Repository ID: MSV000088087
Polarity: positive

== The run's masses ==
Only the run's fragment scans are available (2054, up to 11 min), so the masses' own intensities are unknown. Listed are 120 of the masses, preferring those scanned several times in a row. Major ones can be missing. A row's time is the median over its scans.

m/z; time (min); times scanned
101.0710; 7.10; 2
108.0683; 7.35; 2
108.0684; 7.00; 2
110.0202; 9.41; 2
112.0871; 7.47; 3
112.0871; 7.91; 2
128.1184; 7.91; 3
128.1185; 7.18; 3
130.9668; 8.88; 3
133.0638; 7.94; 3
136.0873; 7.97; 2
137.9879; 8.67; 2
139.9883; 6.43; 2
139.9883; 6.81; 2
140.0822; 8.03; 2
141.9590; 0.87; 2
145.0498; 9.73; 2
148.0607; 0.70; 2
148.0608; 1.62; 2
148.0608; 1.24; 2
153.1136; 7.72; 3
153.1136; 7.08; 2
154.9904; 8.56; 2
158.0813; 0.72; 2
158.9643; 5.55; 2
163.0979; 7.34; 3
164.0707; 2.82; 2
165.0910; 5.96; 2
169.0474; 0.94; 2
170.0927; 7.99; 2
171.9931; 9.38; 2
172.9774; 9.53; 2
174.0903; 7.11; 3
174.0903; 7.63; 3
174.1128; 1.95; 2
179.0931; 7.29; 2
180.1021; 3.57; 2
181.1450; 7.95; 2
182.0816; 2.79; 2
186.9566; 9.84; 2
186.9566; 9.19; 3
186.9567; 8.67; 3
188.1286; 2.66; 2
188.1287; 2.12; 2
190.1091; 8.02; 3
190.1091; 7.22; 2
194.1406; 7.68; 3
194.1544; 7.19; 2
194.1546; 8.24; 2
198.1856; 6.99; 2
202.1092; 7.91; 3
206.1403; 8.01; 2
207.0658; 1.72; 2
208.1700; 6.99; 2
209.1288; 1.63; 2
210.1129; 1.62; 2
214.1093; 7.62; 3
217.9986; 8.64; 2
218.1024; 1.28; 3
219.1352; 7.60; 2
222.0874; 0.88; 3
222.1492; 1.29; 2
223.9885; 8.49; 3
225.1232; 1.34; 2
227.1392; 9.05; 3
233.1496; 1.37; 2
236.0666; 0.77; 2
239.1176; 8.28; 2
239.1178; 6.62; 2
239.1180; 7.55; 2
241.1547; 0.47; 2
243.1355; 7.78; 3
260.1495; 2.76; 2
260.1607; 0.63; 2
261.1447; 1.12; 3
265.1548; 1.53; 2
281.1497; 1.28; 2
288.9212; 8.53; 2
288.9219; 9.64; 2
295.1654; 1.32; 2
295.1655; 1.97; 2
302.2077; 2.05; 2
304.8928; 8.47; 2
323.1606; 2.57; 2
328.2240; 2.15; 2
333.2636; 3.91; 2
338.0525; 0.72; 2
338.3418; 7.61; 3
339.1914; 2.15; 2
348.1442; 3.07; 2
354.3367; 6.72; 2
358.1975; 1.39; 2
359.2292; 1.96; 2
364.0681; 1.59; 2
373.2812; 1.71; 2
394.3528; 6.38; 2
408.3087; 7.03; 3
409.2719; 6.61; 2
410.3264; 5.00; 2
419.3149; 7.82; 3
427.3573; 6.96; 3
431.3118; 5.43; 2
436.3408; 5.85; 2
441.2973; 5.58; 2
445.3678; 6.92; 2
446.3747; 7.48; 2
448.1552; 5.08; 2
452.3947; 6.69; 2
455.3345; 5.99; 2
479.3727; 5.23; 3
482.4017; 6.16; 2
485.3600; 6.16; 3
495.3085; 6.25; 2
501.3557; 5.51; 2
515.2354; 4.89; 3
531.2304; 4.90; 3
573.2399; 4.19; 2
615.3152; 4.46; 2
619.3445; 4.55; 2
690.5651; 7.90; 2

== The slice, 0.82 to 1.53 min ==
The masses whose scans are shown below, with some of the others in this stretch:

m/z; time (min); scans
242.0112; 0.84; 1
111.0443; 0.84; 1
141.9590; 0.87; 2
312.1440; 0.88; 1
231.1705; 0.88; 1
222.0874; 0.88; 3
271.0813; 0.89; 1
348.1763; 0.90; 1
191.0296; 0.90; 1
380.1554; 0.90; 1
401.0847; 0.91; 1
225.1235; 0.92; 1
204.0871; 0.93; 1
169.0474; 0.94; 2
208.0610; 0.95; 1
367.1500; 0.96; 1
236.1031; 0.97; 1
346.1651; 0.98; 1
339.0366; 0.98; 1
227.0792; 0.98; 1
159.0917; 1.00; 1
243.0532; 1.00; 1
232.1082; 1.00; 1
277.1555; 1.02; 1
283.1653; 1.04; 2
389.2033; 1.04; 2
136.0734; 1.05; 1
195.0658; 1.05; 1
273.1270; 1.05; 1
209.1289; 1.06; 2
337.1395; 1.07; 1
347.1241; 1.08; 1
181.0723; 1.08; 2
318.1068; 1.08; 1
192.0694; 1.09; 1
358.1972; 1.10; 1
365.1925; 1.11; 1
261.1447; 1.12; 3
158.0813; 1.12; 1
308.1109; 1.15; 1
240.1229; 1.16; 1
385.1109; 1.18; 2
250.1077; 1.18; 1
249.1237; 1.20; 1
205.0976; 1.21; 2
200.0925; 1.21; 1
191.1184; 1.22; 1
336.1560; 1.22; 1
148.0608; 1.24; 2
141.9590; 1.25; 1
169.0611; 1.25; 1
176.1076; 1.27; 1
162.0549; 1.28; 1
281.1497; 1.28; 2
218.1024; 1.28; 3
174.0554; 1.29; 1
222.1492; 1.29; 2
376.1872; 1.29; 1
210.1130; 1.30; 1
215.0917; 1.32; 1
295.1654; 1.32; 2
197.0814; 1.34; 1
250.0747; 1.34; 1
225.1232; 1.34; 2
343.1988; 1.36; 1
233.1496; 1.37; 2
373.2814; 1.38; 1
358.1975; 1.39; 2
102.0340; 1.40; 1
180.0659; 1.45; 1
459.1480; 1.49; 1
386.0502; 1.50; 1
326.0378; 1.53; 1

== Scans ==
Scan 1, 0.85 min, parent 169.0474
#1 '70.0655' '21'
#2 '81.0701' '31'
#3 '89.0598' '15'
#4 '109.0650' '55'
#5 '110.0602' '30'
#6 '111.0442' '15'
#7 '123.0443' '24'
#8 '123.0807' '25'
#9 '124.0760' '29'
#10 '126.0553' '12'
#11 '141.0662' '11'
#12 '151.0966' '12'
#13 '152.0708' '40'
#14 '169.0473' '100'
Fragments with one fitting formula: 89.0598 C4H9O2+. Often a marker: 89.0598 (polyethylene glycol unit); isomers are possible. No confident formula. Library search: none.

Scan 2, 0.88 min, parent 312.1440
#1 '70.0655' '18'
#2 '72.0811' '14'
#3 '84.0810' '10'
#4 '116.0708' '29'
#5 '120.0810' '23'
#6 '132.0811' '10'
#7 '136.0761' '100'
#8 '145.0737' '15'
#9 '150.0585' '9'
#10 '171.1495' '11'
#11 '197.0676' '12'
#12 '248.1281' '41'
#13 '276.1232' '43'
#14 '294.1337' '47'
Peaks explained: 294.1337 C15H20NO5+, 276.1232 C15H18NO4+, 248.1281 C14H18NO3+, 136.0761 C8H10NO+. Ion C15H22NO6+, likely [M+H]+ of C15H21NO6; structure open.

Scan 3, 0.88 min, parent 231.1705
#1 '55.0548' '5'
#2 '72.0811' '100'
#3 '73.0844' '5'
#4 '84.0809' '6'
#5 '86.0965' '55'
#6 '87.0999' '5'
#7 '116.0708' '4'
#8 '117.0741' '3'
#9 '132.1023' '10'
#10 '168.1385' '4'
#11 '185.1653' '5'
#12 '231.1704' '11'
Fragments: 86.0965 C5H12N+, 72.0811 C4H10N+. C11H22N2O3, seen as [M+H]+. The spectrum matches ValylIsoleucine, CCC(C)C(NC(=O)C(N)C(C)C)C(=O)O (MSI level 2). Regioisomers cannot be ruled out by MS2.

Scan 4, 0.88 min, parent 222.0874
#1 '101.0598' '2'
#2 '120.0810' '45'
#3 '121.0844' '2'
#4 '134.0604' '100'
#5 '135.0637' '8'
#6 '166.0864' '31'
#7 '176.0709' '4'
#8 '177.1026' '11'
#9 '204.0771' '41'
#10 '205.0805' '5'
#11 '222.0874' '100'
Peaks explained: 204.0771 C10H10N3O2+, 166.0864 C9H12NO2+, 134.0604 C8H8NO+, 120.0810 C8H10N+. Ion formula probably C10H12N3O3+.

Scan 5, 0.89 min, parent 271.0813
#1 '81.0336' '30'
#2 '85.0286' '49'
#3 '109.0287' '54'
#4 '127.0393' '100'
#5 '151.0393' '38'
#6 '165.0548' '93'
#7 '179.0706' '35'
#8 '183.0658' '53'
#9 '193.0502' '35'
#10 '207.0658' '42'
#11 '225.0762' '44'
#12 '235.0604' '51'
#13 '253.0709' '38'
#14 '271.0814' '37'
Assigned ions: 165.0548 C9H9O3+, 127.0393 C6H7O3+, 109.0287 C6H5O2+. Precursor ion composition C12H15O7+; no structure assigned.

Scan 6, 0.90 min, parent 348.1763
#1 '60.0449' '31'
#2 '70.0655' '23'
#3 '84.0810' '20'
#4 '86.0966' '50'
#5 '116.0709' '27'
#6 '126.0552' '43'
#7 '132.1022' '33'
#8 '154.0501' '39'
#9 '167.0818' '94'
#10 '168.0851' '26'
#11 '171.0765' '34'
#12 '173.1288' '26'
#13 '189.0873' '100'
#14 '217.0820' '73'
Fragment formulas: 217.0820 C8H13N2O5+, 189.0873 C7H13N2O4+, 167.0818 C8H11N2O2+. Ion C14H26N3O7+, likely [M+H]+ of C14H25N3O7; structure open.

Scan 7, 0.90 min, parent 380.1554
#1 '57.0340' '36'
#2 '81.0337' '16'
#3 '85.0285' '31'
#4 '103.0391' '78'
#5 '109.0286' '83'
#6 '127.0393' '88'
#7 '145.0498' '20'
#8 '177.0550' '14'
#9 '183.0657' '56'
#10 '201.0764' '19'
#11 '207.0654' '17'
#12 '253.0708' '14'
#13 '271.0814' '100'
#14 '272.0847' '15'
Peaks explained: 271.0814 C12H15O7+, 127.0393 C6H7O3+. Ion C15H26NO10+, likely [M+NH4]+ of C15H22O10; structure open.

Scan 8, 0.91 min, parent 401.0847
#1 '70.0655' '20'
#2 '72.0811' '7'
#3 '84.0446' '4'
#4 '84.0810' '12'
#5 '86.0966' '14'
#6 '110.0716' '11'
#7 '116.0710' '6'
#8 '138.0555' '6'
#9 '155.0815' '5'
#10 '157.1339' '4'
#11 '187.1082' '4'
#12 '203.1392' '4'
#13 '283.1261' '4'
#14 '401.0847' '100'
Comes out with scan 7, and together they fit one molecule, C15H22O10, as [M+NH4]+ there and [M+K]+ here. Without that clue: Fragments with one fitting formula: 110.0716 C5H8N3+, 86.0966 C5H12N+, 84.0810 C5H10N+, 72.0811 C4H10N+, 70.0655 C4H8N+. Often a marker: 110.0716 (histidine immonium), 86.0966 (leucine or isoleucine immonium), 84.0810 (lysine or pipecolate immonium); isomers are possible. No confident formula. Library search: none.

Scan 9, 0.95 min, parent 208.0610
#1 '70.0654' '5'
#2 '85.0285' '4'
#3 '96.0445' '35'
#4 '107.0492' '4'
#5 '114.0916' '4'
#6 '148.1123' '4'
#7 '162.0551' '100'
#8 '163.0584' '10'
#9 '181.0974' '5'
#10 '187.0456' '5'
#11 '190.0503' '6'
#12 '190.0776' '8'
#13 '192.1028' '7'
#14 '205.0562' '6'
Neutral losses: CH2O2 to 162.0551. Fragment formulas: 162.0551 C9H8NO2+, 96.0445 C5H6NO+. Ion formula probably C10H10NO4+.

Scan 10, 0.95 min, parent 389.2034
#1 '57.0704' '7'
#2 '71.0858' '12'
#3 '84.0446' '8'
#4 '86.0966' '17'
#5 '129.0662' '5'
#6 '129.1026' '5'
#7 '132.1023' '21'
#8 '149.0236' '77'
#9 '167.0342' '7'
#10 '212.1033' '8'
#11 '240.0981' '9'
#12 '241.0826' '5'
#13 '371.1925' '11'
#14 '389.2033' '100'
Neutral losses: H2O to 371.1925. Ion C16H29N4O7+, likely [M+H]+ of C16H28N4O7; structure open. A better scan would help confirm this.
Chance of each structure for C16H28N4O7 [M+H]+: Glu-Gln-Leu, CC(C)CC(NC(=O)C(CCC(N)=O)NC(=O)C(N)CCC(=O)O)C(=O)O 0.16; Gln-Glu-Leu, CC(C)CC(NC(=O)C(CCC(=O)O)NC(=O)C(N)CCC(N)=O)C(=O)O 0.06; Glu-Gln-Ile, CCC(C)C(NC(=O)C(CCC(N)=O)NC(=O)C(N)CCC(=O)O)C(=O)O 0.03; other 0.75

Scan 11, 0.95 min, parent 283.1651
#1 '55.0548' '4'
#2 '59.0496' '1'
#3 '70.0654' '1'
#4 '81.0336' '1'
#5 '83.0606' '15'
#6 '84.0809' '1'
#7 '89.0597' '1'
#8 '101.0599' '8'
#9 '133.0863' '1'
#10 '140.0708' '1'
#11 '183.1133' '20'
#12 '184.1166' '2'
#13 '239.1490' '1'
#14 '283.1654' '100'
Assigned ions: 183.1133 C9H15N2O2+, 101.0599 C5H9O2+, 83.0606 C4H7N2+. Ion formula probably C14H23N2O4+.
Chance of each structure for C14H23N2O4 [M]+: Cc1n(CCCCC(=O)O)cc[n+]1CCCCC(=O)O (in silico) 0.16; other 0.84

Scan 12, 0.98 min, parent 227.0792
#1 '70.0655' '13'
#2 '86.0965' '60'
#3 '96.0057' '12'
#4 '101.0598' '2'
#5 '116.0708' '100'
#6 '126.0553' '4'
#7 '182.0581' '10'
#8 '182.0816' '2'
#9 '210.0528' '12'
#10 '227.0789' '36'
Neutral losses: NH3 to 210.0528. Assigned product ions: 210.0528 C11H9NNaO2+, 182.0581 C10H9NNaO+, 126.0553 C6H8NO2+, 116.0708 C5H10NO2+, 96.0057 C2H3NNaO2+, 70.0655 C4H8N+. [M+Na]+ of C11H12N2O2; best candidate, uncertain: Tryptophan, NC(Cc1c[nH]c2ccccc12)C(=O)O.
Chance of each structure for C11H12N2O2 [M+Na]+: Tryptophan, NC(Cc1c[nH]c2ccccc12)C(=O)O 0.57; other 0.43

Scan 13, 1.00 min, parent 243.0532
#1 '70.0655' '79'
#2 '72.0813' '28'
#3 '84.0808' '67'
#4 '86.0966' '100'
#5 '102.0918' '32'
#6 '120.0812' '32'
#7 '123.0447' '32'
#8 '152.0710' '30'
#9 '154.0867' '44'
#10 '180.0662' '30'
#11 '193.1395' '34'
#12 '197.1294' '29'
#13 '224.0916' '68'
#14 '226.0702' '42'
Elutes with scan 12, and together they fit one molecule, C11H12N2O2, as [M+Na]+ there and [M+K]+ here. The ion is then C11H12KN2O2+.

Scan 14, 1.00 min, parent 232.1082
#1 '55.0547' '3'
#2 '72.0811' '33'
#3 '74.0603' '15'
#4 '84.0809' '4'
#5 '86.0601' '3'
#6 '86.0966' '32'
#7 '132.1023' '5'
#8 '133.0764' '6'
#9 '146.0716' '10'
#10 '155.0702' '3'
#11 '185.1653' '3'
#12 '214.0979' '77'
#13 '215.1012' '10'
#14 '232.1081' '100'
Fragments: 214.0979 C12H12N3O+, 74.0603 C3H8NO+, 72.0811 C4H10N+. Ion C12H14N3O2+, likely [M+H]+ of C12H13N3O2; structure open.

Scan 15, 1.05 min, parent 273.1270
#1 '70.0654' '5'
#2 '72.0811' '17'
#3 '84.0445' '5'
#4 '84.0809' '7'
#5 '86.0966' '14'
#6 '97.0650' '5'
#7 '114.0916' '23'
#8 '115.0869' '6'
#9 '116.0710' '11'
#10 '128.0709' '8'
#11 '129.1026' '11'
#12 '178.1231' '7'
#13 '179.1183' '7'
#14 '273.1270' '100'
Assigned ions: 114.0916 C6H12NO+, 86.0966 C5H12N+, 72.0811 C4H10N+. Ion formula probably C12H21N2O3S+.

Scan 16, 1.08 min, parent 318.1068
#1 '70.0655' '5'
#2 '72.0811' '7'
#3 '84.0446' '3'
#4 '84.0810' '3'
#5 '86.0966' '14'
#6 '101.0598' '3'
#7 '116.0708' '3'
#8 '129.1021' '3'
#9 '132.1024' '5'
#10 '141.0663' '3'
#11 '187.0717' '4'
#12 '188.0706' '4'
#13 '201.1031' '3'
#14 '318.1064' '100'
Fragments with one fitting formula: 132.1024 C6H14NO2+, 86.0966 C5H12N+, 84.0446 C4H6NO+, 72.0811 C4H10N+, 70.0655 C4H8N+. Often a marker: 86.0966 (leucine or isoleucine immonium), 84.0446 (glutamate or glutamine fragment), 70.0655 (proline immonium); isomers are possible. No confident formula. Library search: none.

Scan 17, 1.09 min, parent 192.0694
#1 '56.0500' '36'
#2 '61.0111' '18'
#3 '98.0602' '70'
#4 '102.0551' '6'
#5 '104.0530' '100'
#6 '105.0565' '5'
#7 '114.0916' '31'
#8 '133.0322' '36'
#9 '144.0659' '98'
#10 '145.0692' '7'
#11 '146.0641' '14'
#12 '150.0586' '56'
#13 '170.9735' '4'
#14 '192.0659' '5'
Assigned ions: 144.0659 C6H10NO3+, 104.0530 C4H10NS+. N-acetyl-dl-methionine, C7H13NO3S, [M+H]+, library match (level 2). SMILES CSCCC(NC(C)=O)C(=O)O Alternative with the same formula: CCCC(=O)NC(CS)C(=O)O.

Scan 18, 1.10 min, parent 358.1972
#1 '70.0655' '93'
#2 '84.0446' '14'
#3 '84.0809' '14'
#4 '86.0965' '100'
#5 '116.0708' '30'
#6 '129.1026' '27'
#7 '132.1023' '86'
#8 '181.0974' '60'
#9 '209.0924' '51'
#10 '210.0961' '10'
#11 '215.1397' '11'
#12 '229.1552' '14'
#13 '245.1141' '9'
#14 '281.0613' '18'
Assigned product ions: 132.1023 C6H14NO2+, 86.0965 C5H12N+, 70.0655 C4H8N+. Ion C16H28N3O6+, likely [M+H]+ of C16H27N3O6; structure open.
Chance of each structure for C16H27N3O6 [M+H]+: Pro-Glu-Ile, CCC(C)C(NC(=O)C(CCC(=O)O)NC(=O)C1CCCN1)C(=O)O 0.12; Glu-Ile-Pro, CCC(C)C(NC(=O)C(N)CCC(=O)O)C(=O)N1CCCC1C(=O)O 0.03; other 0.85

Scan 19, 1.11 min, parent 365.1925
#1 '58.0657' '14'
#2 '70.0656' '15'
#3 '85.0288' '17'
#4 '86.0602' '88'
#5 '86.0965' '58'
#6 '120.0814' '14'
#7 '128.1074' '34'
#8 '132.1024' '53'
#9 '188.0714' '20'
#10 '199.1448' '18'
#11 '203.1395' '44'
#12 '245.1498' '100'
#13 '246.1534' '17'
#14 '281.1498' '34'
Neutral losses: C6H10O5 to 203.1395. Ion C15H29N2O8+, likely [M+H]+ of C15H28N2O8; structure open. A better scan would help confirm this.

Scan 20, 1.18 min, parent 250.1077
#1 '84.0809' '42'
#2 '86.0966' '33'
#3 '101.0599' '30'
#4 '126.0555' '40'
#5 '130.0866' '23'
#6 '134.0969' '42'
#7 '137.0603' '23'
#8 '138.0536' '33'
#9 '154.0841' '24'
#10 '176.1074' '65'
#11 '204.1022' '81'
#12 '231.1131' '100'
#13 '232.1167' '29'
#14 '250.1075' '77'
Neutral losses: CH2O2 to 204.1022, C2H2O3 to 176.1074. Ion C13H16NO4+, likely [M+H]+ of C13H15NO4; structure open.

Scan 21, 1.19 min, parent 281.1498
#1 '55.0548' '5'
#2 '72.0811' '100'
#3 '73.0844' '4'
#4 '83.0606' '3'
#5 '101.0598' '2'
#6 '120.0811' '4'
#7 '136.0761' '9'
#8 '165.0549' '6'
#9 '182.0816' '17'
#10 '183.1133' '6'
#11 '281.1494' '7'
Marker ions: 136.0761 tyrosine immonium, 72.0811 valine immonium. Putatively Val-Tyr (C14H20N2O4, [M+H]+): CC(C)C(N)C(=O)NC(Cc1ccc(O)cc1)C(=O)O

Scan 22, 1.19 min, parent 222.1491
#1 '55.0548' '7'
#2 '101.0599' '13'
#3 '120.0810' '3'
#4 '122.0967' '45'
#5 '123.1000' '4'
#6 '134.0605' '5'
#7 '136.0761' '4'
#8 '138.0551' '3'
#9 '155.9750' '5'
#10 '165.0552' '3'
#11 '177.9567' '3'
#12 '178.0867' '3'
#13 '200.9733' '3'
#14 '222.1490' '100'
Assigned ions: 134.0605 C8H8NO+, 122.0967 C8H12N+, 101.0599 C5H9O2+, 55.0548 C4H7+. Composition C13H20NO2+; not identified further.

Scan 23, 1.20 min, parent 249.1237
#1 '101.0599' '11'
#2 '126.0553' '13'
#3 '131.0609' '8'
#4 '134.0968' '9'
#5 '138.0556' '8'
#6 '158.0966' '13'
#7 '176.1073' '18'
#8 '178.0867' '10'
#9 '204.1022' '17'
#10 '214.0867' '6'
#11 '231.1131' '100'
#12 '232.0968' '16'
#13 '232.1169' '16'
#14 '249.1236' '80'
Composition C13H17N2O3+; not identified further.

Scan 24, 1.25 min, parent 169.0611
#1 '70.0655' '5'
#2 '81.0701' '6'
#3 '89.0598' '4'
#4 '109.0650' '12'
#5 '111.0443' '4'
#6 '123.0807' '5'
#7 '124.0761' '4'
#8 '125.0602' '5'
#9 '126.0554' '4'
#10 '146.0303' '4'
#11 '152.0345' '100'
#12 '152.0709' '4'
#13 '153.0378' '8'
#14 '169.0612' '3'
Fragment formulas: 152.0345 C7H6NO3+, 81.0701 C6H9+. Ion C7H9N2O3+, likely [M+H]+ of C7H8N2O3; structure open.

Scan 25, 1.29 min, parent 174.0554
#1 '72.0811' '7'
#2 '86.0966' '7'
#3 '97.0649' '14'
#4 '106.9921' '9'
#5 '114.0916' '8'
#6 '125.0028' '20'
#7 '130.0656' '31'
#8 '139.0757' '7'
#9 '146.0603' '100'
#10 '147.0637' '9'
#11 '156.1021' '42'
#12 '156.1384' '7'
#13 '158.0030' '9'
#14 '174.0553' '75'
Peaks explained: 146.0603 C9H8NO+, 130.0656 C9H8N+. Ion C10H8NO2+, likely [M+H]+ of C10H7NO2; structure open.
Chance of each structure for C10H7NO2 [M+H]+: 2-quinolinecarboxylic acid, O=C(O)c1ccc2ccccc2n1 0.40; other 0.60

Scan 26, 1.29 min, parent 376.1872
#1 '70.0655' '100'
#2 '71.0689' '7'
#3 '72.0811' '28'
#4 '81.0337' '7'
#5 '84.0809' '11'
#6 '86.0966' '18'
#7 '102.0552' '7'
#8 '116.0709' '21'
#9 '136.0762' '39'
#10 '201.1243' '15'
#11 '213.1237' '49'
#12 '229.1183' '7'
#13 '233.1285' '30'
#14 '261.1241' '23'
Assigned product ions: 213.1237 C10H17N2O3+, 70.0655 C4H8N+. [M+H]+ of C19H25N3O5; a weak lead is Tyr-Pro-Pro, NC(Cc1ccc(O)cc1)C(=O)N1CCCC1C(=O)N1CCCC1C(=O)O or something close to it. Class: Polypeptides.

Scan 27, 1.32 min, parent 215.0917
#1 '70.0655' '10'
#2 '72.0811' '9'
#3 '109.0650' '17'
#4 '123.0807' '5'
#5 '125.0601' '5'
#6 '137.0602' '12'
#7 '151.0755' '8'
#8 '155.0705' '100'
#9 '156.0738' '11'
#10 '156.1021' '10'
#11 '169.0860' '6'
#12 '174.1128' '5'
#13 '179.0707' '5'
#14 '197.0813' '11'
Peaks explained: 197.0813 C10H13O4+, 169.0860 C9H13O3+, 155.0705 C8H11O3+, 151.0755 C9H11O2+, 137.0602 C8H9O2+, 109.0650 C7H9O+. Ion C10H15O5+, likely [M+H]+ of C10H14O5; structure open.

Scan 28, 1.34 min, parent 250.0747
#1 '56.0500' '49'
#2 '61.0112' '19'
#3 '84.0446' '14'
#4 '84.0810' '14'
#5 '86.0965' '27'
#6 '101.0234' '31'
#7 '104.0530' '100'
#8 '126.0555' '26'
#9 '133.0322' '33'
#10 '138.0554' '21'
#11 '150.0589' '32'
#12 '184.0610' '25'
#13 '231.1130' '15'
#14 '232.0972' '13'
Likely N-succinyl methionine, CSCCC(NC(=O)CCC(=O)O)C(=O)O (C9H15NO5S, [M+H]+).
Chance of each structure for C9H15NO5S [M+H]+: N-succinyl methionine, CSCCC(NC(=O)CCC(=O)O)C(=O)O 0.72; other 0.28

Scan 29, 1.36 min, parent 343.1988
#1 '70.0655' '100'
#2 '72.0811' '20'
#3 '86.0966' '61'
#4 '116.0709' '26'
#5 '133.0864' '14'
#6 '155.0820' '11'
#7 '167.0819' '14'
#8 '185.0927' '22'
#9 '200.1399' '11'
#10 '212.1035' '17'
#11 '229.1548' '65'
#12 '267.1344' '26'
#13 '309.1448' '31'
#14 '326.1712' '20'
Peaks explained: 267.1344 C13H19N2O4+, 229.1548 C11H21N2O3+, 185.0927 C8H13N2O3+, 116.0709 C5H10NO2+, 86.0966 C5H12N+, 70.0655 C4H8N+. Ion C15H27N4O5+, likely [M+H]+ of C15H26N4O5; structure open.

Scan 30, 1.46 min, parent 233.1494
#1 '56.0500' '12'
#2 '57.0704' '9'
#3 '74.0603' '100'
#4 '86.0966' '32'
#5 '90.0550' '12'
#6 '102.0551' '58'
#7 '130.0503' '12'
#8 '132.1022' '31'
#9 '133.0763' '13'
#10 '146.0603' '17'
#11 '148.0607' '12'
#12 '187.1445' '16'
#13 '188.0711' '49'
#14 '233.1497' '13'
Assigned product ions: 187.1445 C9H19N2O2+, 133.0763 C8H9N2+, 132.1022 C6H14NO2+, 102.0551 C4H8NO2+, 86.0966 C5H12N+, 74.0603 C3H8NO+. Ion C10H21N2O4+, likely [M+H]+ of C10H20N2O4; structure open.

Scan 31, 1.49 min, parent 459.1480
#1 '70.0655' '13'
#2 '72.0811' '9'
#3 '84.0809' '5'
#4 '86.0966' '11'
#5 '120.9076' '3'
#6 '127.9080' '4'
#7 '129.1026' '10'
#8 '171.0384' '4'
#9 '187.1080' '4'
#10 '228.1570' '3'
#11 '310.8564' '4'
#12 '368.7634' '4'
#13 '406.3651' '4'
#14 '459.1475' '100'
Fragments with one fitting formula: 129.1026 C6H13N2O+, 86.0966 C5H12N+, 84.0809 C5H10N+, 72.0811 C4H10N+, 70.0655 C4H8N+. Often a marker: 86.0966 (leucine or isoleucine immonium), 84.0809 (lysine or pipecolate immonium), 70.0655 (proline immonium); isomers are possible. No confident formula. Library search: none.

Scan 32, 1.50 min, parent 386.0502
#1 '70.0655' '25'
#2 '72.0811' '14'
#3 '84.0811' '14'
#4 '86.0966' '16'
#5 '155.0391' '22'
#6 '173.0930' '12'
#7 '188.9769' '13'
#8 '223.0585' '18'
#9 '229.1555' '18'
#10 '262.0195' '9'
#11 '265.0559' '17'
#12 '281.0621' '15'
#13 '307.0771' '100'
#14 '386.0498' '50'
Ion C10H17N7NaO2S3+, likely [M+Na]+ of C10H17N7O2S3; structure open. A better scan would help confirm this.
Chance of each structure for C10H17N7O2S3 [M+Na]+: CC1N=C(CCSCc2csc(N=C(N)N)n2)NS(=O)(=O)N1 0.26; other 0.74

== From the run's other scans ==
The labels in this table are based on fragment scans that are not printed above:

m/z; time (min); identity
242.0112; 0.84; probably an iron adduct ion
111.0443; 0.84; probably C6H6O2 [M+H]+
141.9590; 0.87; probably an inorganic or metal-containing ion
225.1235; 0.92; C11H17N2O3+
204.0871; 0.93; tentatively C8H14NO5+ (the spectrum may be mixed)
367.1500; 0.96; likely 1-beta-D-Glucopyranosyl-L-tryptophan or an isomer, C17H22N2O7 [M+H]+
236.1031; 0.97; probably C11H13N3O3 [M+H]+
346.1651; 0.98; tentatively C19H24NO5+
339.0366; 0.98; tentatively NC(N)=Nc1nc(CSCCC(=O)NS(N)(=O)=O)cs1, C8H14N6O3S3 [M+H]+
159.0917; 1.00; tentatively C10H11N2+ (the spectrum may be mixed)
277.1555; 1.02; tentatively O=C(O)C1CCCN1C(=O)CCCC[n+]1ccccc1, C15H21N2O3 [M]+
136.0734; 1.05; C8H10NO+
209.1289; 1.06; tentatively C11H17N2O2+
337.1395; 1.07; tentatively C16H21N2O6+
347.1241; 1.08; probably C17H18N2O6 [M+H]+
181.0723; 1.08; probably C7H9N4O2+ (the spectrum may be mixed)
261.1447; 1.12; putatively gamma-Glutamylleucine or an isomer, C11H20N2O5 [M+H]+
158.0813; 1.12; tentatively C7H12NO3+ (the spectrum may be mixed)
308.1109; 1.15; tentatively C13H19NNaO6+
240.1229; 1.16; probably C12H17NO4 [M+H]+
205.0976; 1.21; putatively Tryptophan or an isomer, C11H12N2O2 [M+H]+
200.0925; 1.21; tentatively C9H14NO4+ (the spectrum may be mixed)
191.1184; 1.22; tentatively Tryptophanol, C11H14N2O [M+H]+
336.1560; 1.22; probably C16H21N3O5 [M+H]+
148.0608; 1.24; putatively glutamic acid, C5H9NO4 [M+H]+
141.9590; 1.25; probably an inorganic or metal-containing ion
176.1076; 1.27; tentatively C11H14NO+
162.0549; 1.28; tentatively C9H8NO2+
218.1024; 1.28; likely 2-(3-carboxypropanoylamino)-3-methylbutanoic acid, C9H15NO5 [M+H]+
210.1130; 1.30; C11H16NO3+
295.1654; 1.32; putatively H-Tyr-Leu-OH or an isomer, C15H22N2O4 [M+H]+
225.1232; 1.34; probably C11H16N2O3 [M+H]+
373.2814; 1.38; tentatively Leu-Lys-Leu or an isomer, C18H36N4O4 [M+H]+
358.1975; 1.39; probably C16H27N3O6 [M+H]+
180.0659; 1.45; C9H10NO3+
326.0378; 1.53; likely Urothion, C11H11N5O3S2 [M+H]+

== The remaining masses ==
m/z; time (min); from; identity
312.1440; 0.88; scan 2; probably C15H21NO6 [M+H]+
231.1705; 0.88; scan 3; putatively ValylIsoleucine or an isomer, C11H22N2O3 [M+H]+
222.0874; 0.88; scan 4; tentatively C10H12N3O3+
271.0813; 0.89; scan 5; C12H15O7+
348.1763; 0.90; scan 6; probably C14H25N3O7 [M+H]+
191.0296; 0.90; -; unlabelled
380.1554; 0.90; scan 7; probably C15H22O10 [M+NH4]+
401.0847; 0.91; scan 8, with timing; probably [M+K]+ of the molecule that gives 380.1554 (C15H22O10)
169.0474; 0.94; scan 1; unlabelled
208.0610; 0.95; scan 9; tentatively C10H10NO4+
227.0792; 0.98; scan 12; tentatively Tryptophan, C11H12N2O2 [M+Na]+
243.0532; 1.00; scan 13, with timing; probably [M+K]+ of the molecule that gives 227.0792 (tentatively Tryptophan)
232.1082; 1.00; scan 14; probably C12H13N3O2 [M+H]+
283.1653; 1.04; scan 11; tentatively C14H23N2O4+
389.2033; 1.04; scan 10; probably C16H28N4O7 [M+H]+
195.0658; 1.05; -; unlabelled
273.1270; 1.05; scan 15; tentatively C12H21N2O3S+
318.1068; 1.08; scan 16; unlabelled
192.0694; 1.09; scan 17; putatively N-acetyl-dl-methionine or an isomer, C7H13NO3S [M+H]+
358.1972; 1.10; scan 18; probably C16H27N3O6 [M+H]+
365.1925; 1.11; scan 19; probably C15H28N2O8 [M+H]+
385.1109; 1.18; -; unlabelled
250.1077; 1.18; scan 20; probably C13H15NO4 [M+H]+
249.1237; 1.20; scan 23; C13H17N2O3+
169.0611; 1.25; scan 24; probably C7H8N2O3 [M+H]+
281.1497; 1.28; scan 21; putatively Val-Tyr, C14H20N2O4 [M+H]+
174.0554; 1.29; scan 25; probably C10H7NO2 [M+H]+
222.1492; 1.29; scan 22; C13H20NO2+
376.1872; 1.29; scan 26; tentatively Tyr-Pro-Pro or an isomer, C19H25N3O5 [M+H]+
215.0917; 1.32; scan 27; probably C10H14O5 [M+H]+
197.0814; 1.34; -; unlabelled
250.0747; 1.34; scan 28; likely N-succinyl methionine, C9H15NO5S [M+H]+
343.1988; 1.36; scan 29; probably C15H26N4O5 [M+H]+
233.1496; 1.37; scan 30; probably C10H20N2O4 [M+H]+
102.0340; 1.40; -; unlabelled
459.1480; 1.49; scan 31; unlabelled
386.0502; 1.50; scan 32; probably C10H17N7O2S3 [M+Na]+

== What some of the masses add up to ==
- At 0.90 min, 2 masses probably come from one molecule, C15H22O10: 380.1554 [M+NH4]+ and 401.0847 [M+K]+.
- At 0.98 min, 2 masses probably come from one molecule, tentatively Tryptophan (C11H12N2O2): 227.0792 [M+Na]+ and 243.0532 [M+K]+.